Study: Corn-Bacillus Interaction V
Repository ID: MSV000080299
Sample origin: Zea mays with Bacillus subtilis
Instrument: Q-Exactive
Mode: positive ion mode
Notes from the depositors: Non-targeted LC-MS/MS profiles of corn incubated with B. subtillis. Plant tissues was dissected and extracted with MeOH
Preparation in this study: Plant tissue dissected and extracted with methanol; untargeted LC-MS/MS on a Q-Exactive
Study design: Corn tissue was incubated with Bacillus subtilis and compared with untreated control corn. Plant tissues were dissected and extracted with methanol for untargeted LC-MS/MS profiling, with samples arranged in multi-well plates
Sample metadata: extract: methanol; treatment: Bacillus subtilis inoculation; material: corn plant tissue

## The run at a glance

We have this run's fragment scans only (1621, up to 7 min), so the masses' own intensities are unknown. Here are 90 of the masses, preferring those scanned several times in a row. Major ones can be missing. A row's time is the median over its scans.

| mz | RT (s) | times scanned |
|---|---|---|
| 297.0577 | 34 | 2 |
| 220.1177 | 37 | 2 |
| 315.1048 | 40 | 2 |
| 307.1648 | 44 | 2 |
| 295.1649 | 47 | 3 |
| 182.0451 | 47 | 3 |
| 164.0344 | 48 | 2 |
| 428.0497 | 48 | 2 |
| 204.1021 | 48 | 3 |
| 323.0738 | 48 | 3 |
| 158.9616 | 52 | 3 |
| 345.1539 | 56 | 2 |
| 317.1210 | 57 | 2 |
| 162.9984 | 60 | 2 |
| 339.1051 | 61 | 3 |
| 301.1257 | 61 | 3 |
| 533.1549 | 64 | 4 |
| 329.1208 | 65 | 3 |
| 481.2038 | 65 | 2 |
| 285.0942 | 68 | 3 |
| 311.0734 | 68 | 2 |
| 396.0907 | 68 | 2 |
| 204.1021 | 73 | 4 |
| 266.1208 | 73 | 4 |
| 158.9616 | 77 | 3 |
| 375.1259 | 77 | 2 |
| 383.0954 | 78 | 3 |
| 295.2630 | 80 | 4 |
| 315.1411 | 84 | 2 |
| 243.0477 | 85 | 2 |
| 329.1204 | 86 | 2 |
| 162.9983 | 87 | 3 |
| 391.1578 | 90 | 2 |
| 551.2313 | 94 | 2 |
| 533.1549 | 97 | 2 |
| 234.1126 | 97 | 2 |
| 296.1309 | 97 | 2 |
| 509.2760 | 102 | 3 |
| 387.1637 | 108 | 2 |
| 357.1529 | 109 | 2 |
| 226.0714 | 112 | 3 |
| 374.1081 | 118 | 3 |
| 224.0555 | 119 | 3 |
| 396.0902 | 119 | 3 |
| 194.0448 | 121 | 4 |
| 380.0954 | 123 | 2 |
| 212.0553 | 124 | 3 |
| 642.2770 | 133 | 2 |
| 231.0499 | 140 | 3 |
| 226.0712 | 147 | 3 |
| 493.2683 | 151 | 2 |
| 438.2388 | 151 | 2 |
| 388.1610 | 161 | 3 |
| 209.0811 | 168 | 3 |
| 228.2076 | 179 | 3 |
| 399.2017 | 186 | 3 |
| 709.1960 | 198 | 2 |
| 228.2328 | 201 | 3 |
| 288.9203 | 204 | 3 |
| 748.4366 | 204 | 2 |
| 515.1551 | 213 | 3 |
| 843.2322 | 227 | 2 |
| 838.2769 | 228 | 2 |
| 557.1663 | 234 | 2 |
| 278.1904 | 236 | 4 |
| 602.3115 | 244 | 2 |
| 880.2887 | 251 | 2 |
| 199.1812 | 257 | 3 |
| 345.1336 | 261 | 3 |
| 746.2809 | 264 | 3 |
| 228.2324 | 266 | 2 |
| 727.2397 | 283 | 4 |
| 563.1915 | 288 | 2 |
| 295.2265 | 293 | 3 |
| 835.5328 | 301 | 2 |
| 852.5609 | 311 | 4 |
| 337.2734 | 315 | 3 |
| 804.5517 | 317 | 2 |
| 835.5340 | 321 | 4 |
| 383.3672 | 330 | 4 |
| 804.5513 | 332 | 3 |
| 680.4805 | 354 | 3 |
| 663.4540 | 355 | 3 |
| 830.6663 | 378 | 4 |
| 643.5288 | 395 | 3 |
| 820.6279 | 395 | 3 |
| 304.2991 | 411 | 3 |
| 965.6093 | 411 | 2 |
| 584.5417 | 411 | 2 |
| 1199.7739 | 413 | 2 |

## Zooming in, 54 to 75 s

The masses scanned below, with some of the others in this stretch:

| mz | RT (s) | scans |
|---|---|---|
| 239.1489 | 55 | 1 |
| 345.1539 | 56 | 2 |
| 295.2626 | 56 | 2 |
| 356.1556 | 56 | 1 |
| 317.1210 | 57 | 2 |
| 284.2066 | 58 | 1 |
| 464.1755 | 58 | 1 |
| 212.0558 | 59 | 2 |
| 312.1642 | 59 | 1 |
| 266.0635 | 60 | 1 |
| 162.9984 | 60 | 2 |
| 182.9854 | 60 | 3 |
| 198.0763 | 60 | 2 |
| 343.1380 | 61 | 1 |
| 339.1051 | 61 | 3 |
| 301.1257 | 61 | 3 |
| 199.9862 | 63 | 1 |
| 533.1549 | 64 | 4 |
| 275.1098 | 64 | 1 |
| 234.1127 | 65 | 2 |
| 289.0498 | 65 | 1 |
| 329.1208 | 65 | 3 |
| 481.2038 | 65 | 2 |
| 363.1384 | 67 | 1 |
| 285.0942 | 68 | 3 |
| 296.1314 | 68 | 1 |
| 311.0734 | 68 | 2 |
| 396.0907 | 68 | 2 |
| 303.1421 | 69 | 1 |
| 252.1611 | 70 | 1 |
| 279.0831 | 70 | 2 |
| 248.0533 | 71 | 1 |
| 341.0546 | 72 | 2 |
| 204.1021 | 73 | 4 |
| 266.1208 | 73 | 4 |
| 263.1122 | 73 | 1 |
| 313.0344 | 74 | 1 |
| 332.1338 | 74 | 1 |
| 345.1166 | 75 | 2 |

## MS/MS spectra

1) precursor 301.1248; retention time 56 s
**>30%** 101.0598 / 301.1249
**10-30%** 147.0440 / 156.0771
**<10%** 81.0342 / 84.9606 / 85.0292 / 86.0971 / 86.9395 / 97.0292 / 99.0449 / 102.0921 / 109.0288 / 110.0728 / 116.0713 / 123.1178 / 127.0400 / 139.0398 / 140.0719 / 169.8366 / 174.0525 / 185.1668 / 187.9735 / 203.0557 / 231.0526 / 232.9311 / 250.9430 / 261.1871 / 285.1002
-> Fragments with one fitting formula: 109.0288 C6H5O2+, 101.0598 C5H9O2+, 99.0449 C5H7O2+, 97.0292 C5H5O2+, 86.0971 C5H12N+, 85.0292 C4H5O2+, 81.0342 C5H5O+. No formula scored well. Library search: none.

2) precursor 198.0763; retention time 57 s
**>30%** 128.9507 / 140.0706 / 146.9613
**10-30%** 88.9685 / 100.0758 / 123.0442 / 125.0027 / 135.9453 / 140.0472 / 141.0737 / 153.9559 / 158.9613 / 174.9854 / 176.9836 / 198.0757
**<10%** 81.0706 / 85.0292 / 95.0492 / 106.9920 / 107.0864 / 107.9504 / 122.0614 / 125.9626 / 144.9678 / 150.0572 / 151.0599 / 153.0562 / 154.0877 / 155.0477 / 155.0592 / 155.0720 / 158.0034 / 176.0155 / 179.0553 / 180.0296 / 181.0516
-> Ion formula probably C9H12NO4+. A better scan would help confirm this. Much of the strong signal is not assigned to this ion.

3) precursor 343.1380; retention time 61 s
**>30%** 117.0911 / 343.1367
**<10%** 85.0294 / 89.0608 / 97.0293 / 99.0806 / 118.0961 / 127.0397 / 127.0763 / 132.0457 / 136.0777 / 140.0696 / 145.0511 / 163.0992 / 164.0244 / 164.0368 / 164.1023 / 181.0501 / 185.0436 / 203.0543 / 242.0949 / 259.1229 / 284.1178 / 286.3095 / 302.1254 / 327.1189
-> Ion formula probably C14H24NaO8+. This spectrum alone may not be enough to confirm it. Confidence 0.51.
Peak formulas, by exact mass:
343.1367 precursor
181.0501 C9H9O4+
127.0397 C6H7O3+
117.0911 C6H13O2+
99.0806 C6H11O+

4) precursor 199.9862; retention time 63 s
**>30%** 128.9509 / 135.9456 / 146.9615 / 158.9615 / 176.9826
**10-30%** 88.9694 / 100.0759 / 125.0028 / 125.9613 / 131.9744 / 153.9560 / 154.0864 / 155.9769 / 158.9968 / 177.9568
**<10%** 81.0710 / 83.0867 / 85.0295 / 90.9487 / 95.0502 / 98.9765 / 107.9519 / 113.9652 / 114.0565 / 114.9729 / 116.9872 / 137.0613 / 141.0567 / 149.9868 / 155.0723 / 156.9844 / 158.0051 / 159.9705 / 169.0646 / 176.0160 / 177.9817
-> Reads as inorganic or metal-containing ion. Confidence 0.80.

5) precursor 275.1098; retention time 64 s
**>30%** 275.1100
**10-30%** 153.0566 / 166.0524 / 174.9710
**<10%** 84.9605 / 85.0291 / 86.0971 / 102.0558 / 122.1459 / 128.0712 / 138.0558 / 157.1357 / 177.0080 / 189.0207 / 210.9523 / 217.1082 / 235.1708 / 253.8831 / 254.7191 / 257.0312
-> Fragments with one fitting formula: 85.0291 C4H5O2+. No formula scored well. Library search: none.

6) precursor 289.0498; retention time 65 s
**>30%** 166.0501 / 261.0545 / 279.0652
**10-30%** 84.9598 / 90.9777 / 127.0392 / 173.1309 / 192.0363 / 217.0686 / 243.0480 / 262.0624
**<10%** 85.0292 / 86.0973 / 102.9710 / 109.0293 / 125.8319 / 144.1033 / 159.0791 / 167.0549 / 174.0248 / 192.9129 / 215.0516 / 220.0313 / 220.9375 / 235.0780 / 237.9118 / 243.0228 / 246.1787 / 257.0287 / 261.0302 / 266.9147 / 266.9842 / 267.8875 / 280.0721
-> Reads as iron adduct ion (FeC14H17O3+). A better scan would help confirm this. Confidence 0.61.

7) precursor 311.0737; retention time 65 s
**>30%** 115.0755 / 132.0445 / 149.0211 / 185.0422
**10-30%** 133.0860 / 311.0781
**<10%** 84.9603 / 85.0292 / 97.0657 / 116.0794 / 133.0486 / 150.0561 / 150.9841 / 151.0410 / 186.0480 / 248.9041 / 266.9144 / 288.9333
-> Likely formula C12H16O8 ([M+Na]+, ion C12H16NaO8+). Confidence 0.83.
Peak formulas, by exact mass:
185.0422 C6H10NaO5+
149.0211 C6H6NaO3+
133.0860 C6H13O3+
115.0755 C6H11O2+
97.0657 C6H9O+

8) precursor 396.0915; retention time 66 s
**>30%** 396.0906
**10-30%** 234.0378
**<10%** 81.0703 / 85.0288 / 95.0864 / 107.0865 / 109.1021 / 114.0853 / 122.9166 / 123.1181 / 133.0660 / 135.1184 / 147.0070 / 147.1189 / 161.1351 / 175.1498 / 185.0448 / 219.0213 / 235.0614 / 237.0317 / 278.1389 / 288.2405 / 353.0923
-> Ion formula probably C15H19NNaO10+. A better scan would help confirm this. Confidence 0.82.
Peak formulas, by exact mass:
396.0906 precursor
235.0614 C12H11O5+
234.0378 C9H9NNaO5+
185.0448 C8H9O5+
109.1021 C8H13+
107.0865 C8H11+
95.0864 C7H11+
85.0288 C4H5O2+
81.0703 C6H9+
Chance of each structure for C15H19NO10 [M+Na]+:
DIMBOA + O-Hex, COc1ccc2c(c1)OC(OC1OC(CO)C(O)C(O)C1O)C(=O)N2O (19%)
other (81%)

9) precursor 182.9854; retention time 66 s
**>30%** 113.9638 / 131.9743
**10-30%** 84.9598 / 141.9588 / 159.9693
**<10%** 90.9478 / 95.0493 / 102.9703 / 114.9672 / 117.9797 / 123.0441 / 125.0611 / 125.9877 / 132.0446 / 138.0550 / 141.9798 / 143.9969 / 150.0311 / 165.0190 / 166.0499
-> Reads as inorganic or metal-containing ion. Confidence 0.80.

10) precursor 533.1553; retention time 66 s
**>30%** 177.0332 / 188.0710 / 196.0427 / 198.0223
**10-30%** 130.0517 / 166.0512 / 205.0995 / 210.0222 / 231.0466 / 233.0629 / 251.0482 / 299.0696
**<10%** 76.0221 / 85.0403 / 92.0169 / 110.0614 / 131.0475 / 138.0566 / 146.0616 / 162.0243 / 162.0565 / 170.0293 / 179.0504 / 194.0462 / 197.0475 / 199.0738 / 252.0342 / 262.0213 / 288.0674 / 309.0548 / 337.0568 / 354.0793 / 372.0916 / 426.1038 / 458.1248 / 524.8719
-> Likely formula C20H28N4O11S ([M+H]+, ion C20H29N4O11S+). Confidence 0.78. Class: Carboxylic acids and derivatives.
Peak formulas, by exact mass:
337.0568 C15H13O9+
299.0696 C12H15N2O5S+
252.0342 C7H10NO9+
210.0222 C9H8NO3S+
205.0995 C8H17N2O2S+
198.0223 C8H8NO3S+
196.0427 C9H10NO2S+
188.0710 C11H10NO2+
170.0293 C3H8NO7+
130.0517 C8H6N2+•

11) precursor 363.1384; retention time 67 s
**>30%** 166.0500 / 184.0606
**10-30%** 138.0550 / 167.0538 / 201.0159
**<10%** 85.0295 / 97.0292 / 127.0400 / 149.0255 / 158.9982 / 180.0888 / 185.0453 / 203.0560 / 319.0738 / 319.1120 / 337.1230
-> Likely formula C14H19NO9 ([M+NH4]+, ion C14H23N2O9+). Confidence 0.89.
Peak formulas, by exact mass:
337.1230 C12H21N2O9+
319.1120 C12H19N2O8+
203.0560 C8H11O6+
185.0453 C8H9O5+
184.0606 C8H10NO4+
166.0500 C8H8NO3+
138.0550 C7H8NO2+

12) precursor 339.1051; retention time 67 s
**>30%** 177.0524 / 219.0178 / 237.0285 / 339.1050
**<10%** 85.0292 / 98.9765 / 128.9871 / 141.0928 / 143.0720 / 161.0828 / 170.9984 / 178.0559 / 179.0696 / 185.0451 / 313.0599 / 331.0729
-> Likely formula C14H20O8 ([M+Na]+, ion C14H20NaO8+). A better scan would help confirm this. Confidence 0.92.
Peak formulas, by exact mass:
339.1050 precursor
185.0451 C8H9O5+
177.0524 C8H10NaO3+

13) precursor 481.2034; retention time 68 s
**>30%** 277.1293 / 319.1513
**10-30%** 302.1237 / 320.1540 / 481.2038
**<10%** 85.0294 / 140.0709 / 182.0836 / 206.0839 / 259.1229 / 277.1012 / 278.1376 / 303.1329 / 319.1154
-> Ion formula probably C19H33N2O12+. A better scan would help confirm this. Confidence 0.64.
Peak formulas, by exact mass:
481.2038 precursor
319.1513 C13H23N2O7+
319.1154 C12H19N2O8+
303.1329 C16H19N2O4+
302.1237 C13H20NO7+
277.1293 C12H21O7+
259.1229 C18H15N2+
85.0294 C4H5O2+

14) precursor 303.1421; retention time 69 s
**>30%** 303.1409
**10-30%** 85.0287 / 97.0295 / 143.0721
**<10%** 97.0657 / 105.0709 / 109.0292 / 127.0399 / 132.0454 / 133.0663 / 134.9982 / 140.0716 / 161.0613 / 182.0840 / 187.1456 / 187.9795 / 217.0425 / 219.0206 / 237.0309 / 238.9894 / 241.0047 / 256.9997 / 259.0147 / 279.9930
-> Fragments with one fitting formula: 109.0292 C6H5O2+, 97.0657 C6H9O+, 85.0287 C4H5O2+. No formula scored well. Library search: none.

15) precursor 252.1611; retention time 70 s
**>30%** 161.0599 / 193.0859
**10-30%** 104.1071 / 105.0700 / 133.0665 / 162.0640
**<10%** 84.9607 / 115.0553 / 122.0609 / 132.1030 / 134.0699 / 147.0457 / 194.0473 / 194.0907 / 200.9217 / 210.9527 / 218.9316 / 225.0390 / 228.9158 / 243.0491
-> Ion formula probably C14H22NO3+. Much of the strong signal is not assigned to this ion.

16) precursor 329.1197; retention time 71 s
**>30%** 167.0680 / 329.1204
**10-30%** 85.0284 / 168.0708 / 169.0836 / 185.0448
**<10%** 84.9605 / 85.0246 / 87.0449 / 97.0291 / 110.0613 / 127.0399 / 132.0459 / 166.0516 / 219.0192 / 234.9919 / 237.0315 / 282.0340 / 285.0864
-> Ion formula probably C13H22NaO8+. Confidence 0.73.
Peak formulas, by exact mass:
329.1204 precursor
185.0448 C8H9O5+
169.0836 C7H14NaO3+
167.0680 C7H12NaO3+
85.0284 C4H5O2+

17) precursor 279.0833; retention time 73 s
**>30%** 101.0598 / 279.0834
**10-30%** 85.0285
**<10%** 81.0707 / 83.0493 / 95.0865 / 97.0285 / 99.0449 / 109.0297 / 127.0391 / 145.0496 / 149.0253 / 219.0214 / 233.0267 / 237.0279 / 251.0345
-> [M+Na]+ of C12H16O6; a weak lead is phenylglucoside, OCC1OC(Oc2ccccc2)C(O)C(O)C1O or something close to it. This ion alone may not settle the call. Confidence 0.59.
Peak formulas, by exact mass:
279.0834 precursor
145.0496 C6H9O4+
127.0391 C6H7O3+
101.0598 C5H9O2+
97.0285 C5H5O2+
85.0285 C4H5O2+
83.0493 C5H7O+

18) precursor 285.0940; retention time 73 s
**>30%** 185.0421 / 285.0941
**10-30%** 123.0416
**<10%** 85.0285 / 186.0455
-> Ion formula probably C11H18NaO7+. Confidence 0.60.
Peak formulas, by exact mass:
285.0941 precursor
185.0421 C6H10NaO5+
123.0416 C5H8NaO2+
Chance of each structure for C11H18O7 [M+Na]+:
CC(C)=CC(=O)OC1OC(CO)C(O)C(O)C1O (12%)
CC=C(C)C(=O)OC1OC(CO)C(O)C(O)C1O (in silico) (5%)
other (83%)

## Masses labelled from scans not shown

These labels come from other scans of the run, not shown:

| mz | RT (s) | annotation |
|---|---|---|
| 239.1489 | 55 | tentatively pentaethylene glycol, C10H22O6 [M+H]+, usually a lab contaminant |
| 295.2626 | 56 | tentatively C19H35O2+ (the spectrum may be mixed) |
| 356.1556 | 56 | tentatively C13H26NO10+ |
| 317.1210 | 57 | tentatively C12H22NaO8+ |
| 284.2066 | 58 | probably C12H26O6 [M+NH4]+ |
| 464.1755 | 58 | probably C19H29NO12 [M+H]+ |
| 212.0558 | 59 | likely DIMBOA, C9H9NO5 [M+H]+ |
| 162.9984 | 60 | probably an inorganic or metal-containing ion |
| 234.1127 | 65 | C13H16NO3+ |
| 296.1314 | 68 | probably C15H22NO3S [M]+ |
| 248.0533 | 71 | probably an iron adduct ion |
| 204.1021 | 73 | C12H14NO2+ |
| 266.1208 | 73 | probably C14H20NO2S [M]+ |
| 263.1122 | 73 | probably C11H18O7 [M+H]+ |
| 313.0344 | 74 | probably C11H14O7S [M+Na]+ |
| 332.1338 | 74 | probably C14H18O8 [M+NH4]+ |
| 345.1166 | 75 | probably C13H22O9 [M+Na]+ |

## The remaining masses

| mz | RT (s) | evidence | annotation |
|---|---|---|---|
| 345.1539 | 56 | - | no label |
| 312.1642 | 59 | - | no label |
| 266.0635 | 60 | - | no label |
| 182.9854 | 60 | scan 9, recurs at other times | probably an inorganic or metal-containing ion (perhaps background, or a peak's tail) |
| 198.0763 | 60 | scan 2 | tentatively C9H12NO4+ (the spectrum may be mixed) |
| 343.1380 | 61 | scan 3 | tentatively C14H24NaO8+ |
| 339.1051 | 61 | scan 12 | probably C14H20O8 [M+Na]+ |
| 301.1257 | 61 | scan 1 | no label |
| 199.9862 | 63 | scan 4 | probably an inorganic or metal-containing ion |
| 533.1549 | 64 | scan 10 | probably C20H28N4O11S [M+H]+ |
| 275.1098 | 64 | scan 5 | no label |
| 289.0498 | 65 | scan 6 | probably an iron adduct ion |
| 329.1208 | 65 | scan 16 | tentatively C13H22NaO8+ |
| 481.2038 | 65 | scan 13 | tentatively C19H33N2O12+ |
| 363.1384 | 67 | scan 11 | probably C14H19NO9 [M+NH4]+ |
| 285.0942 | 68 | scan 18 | tentatively C11H18NaO7+ |
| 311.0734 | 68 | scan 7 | probably C12H16O8 [M+Na]+ |
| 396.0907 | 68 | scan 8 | tentatively C15H19NNaO10+ |
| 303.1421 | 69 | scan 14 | no label |
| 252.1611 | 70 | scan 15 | tentatively C14H22NO3+ (the spectrum may be mixed) |
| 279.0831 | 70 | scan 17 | tentatively phenylglucoside or an isomer, C12H16O6 [M+Na]+ |
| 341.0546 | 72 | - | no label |